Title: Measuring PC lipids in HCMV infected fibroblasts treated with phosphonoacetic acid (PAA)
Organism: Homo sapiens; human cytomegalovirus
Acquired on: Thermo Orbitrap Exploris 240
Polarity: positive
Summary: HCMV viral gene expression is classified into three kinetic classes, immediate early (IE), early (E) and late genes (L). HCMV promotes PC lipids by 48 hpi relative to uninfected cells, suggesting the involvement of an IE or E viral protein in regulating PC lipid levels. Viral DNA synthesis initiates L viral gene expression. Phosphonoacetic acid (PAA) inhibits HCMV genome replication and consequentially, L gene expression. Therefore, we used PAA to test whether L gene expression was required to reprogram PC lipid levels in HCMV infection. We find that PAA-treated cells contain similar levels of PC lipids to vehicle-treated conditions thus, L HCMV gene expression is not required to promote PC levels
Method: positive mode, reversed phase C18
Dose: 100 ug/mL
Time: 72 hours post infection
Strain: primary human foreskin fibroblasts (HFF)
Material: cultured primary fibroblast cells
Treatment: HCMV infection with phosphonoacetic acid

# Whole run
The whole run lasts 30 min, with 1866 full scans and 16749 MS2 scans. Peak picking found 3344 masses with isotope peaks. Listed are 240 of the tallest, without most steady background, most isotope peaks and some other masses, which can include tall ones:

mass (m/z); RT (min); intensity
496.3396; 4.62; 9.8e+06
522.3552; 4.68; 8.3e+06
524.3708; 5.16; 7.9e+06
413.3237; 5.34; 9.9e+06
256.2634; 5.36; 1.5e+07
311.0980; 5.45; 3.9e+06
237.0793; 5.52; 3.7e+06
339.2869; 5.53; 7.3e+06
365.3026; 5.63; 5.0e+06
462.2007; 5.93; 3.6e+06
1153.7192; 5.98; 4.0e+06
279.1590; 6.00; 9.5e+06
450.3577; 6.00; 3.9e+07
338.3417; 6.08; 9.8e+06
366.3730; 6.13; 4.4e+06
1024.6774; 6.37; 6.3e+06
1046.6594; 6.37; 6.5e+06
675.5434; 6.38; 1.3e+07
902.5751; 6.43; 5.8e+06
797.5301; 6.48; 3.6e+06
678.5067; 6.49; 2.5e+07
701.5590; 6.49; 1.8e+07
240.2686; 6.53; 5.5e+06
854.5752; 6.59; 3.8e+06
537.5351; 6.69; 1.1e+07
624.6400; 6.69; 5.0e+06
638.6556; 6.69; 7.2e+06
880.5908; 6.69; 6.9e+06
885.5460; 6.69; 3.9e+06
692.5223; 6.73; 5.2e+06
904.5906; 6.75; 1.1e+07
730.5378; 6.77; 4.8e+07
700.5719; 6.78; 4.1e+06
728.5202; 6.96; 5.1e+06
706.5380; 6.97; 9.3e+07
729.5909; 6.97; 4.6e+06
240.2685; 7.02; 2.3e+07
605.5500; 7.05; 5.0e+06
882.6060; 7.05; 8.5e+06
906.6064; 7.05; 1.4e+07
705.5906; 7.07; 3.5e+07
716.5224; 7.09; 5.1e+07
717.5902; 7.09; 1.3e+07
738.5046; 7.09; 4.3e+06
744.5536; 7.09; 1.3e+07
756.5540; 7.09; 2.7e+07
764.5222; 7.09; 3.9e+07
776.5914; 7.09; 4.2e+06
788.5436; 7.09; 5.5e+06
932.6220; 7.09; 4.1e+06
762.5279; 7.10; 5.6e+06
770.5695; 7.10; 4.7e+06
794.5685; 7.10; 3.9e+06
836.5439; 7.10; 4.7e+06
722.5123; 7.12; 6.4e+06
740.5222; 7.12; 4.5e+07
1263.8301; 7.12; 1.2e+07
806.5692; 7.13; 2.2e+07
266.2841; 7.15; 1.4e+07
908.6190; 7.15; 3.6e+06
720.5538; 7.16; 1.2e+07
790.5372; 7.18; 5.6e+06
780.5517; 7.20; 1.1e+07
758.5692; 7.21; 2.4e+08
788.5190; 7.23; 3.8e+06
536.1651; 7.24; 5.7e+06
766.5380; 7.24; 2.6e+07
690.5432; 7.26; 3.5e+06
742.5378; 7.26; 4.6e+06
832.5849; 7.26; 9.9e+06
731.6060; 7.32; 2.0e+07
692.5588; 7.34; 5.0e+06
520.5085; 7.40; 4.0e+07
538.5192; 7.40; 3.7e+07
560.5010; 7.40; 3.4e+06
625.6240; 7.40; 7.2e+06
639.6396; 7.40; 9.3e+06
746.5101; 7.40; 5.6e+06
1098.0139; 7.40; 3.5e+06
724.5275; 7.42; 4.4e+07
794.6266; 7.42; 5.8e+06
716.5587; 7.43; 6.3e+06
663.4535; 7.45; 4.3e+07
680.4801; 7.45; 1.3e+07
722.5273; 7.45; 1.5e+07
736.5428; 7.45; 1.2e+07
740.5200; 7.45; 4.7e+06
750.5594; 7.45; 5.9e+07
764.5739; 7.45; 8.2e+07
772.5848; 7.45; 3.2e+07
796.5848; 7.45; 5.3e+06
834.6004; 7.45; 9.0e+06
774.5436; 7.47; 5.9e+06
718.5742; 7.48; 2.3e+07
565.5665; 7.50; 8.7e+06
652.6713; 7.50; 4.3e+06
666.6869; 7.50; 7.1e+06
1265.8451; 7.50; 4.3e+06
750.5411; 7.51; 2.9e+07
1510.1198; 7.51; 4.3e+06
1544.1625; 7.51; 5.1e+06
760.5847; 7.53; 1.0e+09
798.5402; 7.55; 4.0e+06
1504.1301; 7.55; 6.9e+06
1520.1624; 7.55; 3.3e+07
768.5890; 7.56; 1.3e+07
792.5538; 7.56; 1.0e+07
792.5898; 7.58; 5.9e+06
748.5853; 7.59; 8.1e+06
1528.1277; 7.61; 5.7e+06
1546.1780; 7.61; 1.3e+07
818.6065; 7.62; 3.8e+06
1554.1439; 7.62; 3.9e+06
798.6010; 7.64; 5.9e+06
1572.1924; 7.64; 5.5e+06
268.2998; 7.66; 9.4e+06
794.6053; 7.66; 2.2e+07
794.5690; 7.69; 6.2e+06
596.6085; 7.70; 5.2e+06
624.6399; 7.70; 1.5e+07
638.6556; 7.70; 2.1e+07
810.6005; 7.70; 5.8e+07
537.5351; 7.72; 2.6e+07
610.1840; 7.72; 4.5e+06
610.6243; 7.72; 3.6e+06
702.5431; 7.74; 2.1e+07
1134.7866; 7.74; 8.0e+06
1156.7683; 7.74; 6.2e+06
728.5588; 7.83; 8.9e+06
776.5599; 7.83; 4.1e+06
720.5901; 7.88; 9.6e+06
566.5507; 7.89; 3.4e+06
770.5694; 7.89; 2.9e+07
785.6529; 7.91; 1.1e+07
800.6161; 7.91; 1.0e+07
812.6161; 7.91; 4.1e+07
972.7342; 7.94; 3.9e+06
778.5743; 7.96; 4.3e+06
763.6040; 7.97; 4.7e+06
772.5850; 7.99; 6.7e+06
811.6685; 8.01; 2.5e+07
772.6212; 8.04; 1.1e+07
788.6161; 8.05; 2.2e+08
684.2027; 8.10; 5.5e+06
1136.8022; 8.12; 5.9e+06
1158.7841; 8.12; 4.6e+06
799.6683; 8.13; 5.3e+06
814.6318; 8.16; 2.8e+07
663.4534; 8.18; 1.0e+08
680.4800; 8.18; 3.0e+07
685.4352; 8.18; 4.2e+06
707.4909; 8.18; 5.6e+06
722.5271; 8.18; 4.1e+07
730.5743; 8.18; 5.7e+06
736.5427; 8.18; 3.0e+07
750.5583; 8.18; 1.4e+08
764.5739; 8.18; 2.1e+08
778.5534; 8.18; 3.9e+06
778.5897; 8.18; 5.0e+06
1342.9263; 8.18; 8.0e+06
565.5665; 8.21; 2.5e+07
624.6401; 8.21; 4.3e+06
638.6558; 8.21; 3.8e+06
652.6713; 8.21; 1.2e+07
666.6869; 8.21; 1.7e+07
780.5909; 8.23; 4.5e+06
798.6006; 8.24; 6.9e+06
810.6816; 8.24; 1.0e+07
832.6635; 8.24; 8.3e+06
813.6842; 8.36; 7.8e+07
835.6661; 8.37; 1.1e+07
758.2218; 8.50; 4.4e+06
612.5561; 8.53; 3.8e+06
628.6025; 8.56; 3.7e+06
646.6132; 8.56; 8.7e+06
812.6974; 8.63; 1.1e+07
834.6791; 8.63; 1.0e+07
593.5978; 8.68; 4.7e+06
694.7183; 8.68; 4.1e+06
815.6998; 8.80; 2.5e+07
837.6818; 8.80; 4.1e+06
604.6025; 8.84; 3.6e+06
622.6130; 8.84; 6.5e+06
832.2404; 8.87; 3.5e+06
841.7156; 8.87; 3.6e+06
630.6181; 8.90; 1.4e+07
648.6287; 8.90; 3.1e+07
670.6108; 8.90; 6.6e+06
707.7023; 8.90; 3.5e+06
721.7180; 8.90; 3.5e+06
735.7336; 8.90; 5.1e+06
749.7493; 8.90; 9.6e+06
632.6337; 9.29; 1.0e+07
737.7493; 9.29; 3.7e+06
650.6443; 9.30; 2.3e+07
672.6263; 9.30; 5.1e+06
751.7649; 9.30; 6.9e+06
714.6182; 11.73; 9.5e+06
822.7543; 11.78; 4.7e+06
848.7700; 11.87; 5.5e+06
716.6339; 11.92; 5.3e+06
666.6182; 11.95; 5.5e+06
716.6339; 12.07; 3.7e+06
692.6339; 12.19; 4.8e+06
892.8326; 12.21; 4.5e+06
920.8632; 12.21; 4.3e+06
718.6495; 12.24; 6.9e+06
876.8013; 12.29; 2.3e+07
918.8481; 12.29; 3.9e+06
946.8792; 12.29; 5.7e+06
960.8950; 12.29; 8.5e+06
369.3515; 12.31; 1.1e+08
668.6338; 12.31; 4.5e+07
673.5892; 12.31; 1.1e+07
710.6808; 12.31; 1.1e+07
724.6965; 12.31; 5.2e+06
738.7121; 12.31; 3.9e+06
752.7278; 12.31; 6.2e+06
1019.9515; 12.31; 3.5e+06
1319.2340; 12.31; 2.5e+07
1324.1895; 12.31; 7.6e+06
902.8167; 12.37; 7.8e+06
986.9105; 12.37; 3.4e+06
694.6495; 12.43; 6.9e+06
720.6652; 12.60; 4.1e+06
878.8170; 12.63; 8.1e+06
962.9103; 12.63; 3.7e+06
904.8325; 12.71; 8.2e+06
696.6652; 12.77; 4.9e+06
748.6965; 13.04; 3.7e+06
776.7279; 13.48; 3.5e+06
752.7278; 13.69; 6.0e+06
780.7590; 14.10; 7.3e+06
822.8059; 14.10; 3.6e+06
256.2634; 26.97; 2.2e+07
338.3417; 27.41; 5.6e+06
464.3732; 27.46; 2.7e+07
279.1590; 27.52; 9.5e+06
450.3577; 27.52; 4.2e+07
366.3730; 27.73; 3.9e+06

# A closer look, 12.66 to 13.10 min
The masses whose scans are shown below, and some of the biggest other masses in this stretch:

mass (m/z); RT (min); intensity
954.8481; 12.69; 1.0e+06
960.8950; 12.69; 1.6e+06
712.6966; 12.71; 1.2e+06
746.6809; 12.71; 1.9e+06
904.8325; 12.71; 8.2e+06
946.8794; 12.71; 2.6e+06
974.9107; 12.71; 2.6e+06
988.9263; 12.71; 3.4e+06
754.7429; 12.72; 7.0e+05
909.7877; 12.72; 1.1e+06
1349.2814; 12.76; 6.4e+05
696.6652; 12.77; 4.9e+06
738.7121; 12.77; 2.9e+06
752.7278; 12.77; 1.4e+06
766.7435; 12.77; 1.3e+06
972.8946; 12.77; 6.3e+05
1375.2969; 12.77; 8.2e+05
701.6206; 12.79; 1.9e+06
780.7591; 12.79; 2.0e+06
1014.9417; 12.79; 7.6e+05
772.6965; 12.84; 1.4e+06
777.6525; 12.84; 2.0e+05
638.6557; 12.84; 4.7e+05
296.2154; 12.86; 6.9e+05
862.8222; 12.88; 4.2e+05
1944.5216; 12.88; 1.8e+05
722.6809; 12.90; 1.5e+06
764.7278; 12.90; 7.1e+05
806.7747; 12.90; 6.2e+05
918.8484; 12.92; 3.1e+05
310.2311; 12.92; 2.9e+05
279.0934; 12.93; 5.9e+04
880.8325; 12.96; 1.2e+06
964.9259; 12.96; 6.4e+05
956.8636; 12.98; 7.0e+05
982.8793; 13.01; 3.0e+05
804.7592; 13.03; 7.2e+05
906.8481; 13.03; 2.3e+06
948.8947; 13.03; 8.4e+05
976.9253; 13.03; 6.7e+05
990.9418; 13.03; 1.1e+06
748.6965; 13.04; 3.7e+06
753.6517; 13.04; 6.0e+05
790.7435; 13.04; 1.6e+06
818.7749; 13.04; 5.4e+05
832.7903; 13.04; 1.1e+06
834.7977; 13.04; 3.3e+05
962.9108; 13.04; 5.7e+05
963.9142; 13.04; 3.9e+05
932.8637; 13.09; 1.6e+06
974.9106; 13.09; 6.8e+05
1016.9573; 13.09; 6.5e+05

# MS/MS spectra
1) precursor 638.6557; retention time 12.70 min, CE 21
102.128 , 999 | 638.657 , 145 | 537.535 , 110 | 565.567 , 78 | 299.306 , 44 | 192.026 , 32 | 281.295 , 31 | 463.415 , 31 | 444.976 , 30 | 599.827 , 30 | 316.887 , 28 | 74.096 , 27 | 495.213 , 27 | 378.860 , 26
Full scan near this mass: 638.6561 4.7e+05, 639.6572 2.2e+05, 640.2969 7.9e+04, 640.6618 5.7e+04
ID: Candidate ion formulas, none certain: C40H84N3O2+, score 0.59. Assuming C40H84N3O2+: assigned product ions: 565.567 C36H73N2O2+, 537.535 C34H69N2O2+, 299.306 C18H39N2O+, 102.128 C6H16N+. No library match.

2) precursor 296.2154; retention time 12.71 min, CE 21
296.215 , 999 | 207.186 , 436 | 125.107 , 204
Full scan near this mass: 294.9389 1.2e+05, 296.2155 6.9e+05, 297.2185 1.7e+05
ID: Candidate ion formulas, none certain: C16H30N3S+, score 0.77. Top candidate: [M+H]+ of C16H29N3S. Assuming C16H30N3S+: fragments: 207.186 C13H23N2+, 125.107 C7H13N2+. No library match.

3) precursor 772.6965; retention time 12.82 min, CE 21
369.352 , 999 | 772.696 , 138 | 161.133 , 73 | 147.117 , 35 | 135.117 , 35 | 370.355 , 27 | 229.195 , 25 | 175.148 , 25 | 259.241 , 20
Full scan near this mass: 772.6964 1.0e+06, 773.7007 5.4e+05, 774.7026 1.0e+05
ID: Likely the lipid CE 26:5 (C53H86O2, [M+NH4]+).
Annotated peaks:
161.133: C12H17+
369.352: C27H45+
772.696: precursor

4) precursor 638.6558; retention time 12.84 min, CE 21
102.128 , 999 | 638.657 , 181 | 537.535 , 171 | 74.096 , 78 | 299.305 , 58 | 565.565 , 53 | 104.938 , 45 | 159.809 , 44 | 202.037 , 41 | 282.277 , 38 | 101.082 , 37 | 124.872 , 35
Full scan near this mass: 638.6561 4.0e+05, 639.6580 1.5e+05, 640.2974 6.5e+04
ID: Candidate ion formulas, none certain: C40H84N3O2+, score 0.63. Assuming C40H84N3O2+: assigned ions: 565.565 C36H73N2O2+, 537.535 C34H69N2O2+, 299.305 C18H39N2O+, 102.128 C6H16N+, 74.096 C4H12N+. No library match.

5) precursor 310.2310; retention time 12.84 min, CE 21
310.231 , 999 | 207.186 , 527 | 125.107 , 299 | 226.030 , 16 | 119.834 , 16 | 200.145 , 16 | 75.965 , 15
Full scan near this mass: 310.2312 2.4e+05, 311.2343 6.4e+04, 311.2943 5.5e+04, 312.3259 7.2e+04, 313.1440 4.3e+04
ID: [M+H]+ of C17H31N3S; best candidate, uncertain: N,N'-dicyclohexylthiomorpholine-4-carboximidamide, C1CCC(N=C(NC2CCCCC2)N2CCSCC2)CC1. This scan alone may not settle the call.
Chance of each structure for C17H31N3S [M+H]+:
N,N'-dicyclohexylthiomorpholine-4-carboximidamide, C1CCC(N=C(NC2CCCCC2)N2CCSCC2)CC1 (0.52)
other (0.48)
Annotated peaks:
125.107: C7H13N2+
207.186: C13H23N2+
310.231: precursor

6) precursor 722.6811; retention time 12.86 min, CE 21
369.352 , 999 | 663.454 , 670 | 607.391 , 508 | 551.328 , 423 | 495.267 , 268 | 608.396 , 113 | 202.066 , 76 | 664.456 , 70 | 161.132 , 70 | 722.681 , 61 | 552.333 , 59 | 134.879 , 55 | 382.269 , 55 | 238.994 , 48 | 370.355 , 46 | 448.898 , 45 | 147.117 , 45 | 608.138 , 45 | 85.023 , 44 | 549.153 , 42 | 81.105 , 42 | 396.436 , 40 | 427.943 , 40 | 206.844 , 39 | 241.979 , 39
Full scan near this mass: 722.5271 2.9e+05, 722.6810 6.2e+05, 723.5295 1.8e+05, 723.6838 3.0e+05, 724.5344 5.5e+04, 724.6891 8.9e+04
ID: CE 22:2, C49H84O2, [M+NH4]+; cholesteryl ester by its class-specific fragments.
Annotated peaks:
147.117: C11H15+
161.132: C12H17+
369.352: C27H45+
722.681: precursor

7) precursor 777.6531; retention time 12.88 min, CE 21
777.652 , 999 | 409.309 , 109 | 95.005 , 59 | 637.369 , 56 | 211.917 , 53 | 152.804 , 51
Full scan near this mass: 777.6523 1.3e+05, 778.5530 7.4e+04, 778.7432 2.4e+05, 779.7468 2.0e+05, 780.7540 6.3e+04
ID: Elutes with scan 3, and the two masses fit one molecule, C53H86O2, as [M+NH4]+ there and [M+Na]+ here. So this ion is probably C53H86NaO2+.

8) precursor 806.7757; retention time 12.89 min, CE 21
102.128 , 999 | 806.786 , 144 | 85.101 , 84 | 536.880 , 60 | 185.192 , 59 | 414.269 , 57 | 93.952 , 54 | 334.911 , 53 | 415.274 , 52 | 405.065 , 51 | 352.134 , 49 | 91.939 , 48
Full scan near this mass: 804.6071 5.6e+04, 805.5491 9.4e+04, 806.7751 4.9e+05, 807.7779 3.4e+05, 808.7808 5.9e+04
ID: No confident formula. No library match.

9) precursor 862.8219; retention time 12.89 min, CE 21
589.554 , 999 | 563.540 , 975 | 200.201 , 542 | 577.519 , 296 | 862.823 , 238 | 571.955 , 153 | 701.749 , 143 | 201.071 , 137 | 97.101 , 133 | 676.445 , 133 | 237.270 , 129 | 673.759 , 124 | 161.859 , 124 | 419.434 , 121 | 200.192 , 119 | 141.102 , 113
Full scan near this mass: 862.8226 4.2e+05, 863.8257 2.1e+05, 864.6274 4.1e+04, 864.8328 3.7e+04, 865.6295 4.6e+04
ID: Composition C55H108NO5+; not identified further. Class: Glycerolipids.
Annotated peaks:
97.101: C7H13+
200.201: C12H26NO+
563.540: C37H71O3+
577.519: C37H69O4+
589.554: C39H73O3+
673.759: C48H97+
862.823: precursor

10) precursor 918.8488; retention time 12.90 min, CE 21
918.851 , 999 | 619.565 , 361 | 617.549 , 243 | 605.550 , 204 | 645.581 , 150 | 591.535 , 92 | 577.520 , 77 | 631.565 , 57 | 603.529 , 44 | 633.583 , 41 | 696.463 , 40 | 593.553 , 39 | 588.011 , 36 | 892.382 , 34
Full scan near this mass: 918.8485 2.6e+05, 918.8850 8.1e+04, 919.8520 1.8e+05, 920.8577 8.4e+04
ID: triacylglycerol; TG 55:2; C58H108O6; [M+NH4]+. Sum composition; the individual chains are not resolved.
Annotated peaks:
577.520: C37H69O4+
591.535: C38H71O4+
605.550: C39H73O4+
617.549: C40H73O4+
619.565: C40H75O4+
631.565: C41H75O4+
633.583: C41H77O4+
645.581: C42H77O4+
918.851: precursor

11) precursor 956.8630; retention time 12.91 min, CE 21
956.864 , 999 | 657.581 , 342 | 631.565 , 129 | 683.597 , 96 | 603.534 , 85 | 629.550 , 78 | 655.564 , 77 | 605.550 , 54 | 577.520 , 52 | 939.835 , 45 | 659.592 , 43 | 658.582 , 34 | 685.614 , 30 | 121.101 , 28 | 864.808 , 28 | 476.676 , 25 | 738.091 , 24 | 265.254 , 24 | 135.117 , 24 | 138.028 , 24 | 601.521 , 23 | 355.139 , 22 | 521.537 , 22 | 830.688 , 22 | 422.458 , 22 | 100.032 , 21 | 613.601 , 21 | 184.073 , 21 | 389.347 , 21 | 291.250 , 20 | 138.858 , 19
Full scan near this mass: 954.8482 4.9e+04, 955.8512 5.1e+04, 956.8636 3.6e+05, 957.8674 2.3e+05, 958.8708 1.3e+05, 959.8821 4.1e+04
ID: [M+NH4]+ of TG 58:4, C61H110O6 (rule-based lipid annotation). Only the total of carbons and double bonds is known.
Annotated peaks:
121.101: C9H13+
135.117: C10H15+
577.520: C37H69O4+
603.534: C39H71O4+
605.550: C39H73O4+
629.550: C41H73O4+
631.565: C41H75O4+
655.564: C43H75O4+
657.581: C43H77O4+
683.597: C45H79O4+
685.614: C45H81O4+
939.835: C61H111O6+ loss of NH3
956.864: precursor

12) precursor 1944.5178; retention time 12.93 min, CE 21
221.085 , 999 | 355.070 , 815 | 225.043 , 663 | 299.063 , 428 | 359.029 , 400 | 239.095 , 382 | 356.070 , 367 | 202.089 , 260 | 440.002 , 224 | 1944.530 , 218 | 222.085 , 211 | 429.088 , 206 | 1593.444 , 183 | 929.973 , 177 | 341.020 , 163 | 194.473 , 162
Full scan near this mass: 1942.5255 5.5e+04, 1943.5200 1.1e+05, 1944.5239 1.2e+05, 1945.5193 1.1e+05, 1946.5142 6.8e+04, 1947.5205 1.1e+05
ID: Likely siloxane background ion.

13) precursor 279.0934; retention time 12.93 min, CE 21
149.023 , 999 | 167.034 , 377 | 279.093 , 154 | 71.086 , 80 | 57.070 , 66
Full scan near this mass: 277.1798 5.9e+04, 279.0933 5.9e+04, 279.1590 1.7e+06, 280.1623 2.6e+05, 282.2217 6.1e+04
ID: No confident formula. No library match. The spectrum may be mixed.

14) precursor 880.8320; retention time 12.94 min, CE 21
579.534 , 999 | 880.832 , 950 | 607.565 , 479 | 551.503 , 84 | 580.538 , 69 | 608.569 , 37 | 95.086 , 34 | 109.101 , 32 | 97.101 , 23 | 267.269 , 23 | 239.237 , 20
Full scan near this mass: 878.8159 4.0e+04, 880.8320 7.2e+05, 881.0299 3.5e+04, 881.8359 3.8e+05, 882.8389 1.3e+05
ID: [M+NH4]+ of TG 52:0, C55H106O6 (rule-based lipid annotation). Only the total of carbons and double bonds is known.
Annotated peaks:
551.503: C35H67O4+
579.534: C37H71O4+
607.565: C39H75O4+
880.832: precursor

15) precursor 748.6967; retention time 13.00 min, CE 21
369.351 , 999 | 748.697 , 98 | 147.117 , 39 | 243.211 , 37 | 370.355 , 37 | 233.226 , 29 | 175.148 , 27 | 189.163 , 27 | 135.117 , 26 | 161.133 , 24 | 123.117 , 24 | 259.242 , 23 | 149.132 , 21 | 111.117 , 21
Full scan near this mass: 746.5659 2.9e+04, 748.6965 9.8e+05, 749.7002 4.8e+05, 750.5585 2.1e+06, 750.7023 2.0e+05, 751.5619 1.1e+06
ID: [M+NH4]+ of CE 24:3, C51H86O2 (rule-based lipid annotation).
Annotated peaks:
369.351: C27H45+
748.697: precursor

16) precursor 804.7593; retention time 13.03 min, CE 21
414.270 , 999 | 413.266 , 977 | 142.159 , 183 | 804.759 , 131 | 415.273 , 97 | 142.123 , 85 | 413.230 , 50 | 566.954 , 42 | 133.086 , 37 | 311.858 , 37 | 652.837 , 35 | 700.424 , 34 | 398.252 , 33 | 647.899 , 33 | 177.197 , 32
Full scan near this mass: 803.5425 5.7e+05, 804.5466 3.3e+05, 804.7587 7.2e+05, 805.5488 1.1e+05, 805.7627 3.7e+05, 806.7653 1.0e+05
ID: No confident formula. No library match.

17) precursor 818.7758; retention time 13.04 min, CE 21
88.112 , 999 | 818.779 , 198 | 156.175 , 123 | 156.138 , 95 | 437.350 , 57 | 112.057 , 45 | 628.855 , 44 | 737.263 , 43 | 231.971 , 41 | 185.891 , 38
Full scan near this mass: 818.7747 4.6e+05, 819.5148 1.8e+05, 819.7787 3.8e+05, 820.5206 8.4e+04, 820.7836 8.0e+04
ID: No confident formula. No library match.

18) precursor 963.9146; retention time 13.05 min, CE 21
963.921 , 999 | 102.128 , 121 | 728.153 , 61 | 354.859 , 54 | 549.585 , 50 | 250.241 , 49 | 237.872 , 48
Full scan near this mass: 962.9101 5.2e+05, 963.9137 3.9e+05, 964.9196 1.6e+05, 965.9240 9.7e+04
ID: Tentative composition C61H120NO6+. What was isolated is the M+1 isotope of that ion.

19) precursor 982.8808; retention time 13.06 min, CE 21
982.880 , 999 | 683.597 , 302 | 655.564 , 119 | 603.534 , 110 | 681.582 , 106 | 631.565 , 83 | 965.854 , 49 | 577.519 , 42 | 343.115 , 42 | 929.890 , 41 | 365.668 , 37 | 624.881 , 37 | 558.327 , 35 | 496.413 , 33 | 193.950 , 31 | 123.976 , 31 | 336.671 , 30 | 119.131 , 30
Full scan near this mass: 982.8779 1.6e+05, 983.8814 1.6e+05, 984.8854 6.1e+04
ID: triacylglycerol; TG 60:5; C63H112O6; [M+NH4]+. Only the total of carbons and double bonds is known.
Annotated peaks:
577.519: C37H69O4+
603.534: C39H71O4+
631.565: C41H75O4+
655.564: C43H75O4+
681.582: C45H77O4+
683.597: C45H79O4+
965.854: C63H113O6+ loss of NH3
982.880: precursor

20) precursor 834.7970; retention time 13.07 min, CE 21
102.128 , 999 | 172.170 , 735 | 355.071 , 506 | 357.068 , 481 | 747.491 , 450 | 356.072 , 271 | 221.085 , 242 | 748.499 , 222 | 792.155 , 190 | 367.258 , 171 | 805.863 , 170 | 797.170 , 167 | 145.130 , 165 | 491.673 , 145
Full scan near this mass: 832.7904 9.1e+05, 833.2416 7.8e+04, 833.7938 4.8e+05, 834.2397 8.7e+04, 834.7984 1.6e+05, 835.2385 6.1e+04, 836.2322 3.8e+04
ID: No confident formula. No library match.

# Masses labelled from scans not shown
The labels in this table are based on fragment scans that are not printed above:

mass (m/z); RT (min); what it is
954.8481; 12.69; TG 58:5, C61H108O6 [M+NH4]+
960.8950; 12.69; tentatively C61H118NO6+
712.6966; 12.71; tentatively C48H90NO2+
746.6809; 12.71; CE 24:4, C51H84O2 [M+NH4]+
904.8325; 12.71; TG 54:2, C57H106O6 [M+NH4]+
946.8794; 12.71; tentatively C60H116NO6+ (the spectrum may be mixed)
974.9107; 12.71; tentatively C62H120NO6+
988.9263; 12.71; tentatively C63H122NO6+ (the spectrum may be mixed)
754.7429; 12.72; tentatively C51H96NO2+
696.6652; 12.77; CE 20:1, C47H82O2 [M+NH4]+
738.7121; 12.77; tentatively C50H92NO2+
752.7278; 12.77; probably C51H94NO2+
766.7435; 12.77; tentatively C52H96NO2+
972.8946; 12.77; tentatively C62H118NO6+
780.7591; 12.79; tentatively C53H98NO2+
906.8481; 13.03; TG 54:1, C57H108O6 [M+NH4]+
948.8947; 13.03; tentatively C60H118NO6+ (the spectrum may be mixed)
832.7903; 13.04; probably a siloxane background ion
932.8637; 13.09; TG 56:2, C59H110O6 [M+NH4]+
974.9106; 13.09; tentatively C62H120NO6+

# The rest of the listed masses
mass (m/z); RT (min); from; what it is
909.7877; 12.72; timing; probably [M+Na]+ of the molecule that gives 904.8325 (TG 54:2)
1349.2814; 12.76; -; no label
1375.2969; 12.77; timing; probably [2M+NH4]+ of the molecule that gives 696.6652 (CE 20:1)
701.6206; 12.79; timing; probably [M+Na]+ of the molecule that gives 696.6652 (CE 20:1)
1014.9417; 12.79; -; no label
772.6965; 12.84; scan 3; likely CE 26:5, C53H86O2 [M+NH4]+
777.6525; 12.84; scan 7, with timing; probably [M+Na]+ of the molecule that gives 772.6965 (likely CE 26:5)
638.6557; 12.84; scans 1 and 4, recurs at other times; no label (perhaps background, or a peak's tail)
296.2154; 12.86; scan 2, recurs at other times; no label (perhaps background, or a peak's tail)
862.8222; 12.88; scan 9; C55H108NO5+
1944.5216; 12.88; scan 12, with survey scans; probably an isotope peak of 1943.5227
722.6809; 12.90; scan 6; CE 22:2, C49H84O2 [M+NH4]+
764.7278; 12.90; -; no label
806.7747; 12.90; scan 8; no label
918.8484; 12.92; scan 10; TG 55:2, C58H108O6 [M+NH4]+
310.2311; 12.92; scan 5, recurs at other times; tentatively N,N'-dicyclohexylthiomorpholine-4-carboximidamide, C17H31N3S [M+H]+ (perhaps background, or a peak's tail)
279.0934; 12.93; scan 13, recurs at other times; no label (perhaps background, or a peak's tail)
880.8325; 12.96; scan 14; TG 52:0, C55H106O6 [M+NH4]+
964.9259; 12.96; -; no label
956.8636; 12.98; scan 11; TG 58:4, C61H110O6 [M+NH4]+
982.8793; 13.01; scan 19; TG 60:5, C63H112O6 [M+NH4]+
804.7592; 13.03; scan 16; no label
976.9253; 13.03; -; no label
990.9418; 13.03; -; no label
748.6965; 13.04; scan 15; CE 24:3, C51H86O2 [M+NH4]+
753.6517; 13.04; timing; probably [M+Na]+ of the molecule that gives 748.6965 (CE 24:3)
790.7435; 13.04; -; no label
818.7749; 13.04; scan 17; no label
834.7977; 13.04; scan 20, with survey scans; probably an isotope peak of 832.7903
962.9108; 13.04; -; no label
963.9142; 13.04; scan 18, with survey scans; probably an isotope peak of 962.9108
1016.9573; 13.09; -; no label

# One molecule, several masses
- At 12.71 min, 2 masses probably come from one molecule, TG 54:2 (C57H106O6): 904.8325 [M+NH4]+ and 909.7877 [M+Na]+.
- At 12.77 min, 3 masses probably come from one molecule, CE 20:1 (C47H82O2): 696.6652 [M+NH4]+, 701.6206 [M+Na]+ and 1375.2969 [2M+NH4]+.
- At 12.84 min, 2 masses probably come from one molecule, likely CE 26:5 (C53H86O2): 772.6965 [M+NH4]+ and 777.6525 [M+Na]+.
- At 13.04 min, 2 masses probably come from one molecule, CE 24:3 (C51H86O2): 748.6965 [M+NH4]+ and 753.6517 [M+Na]+.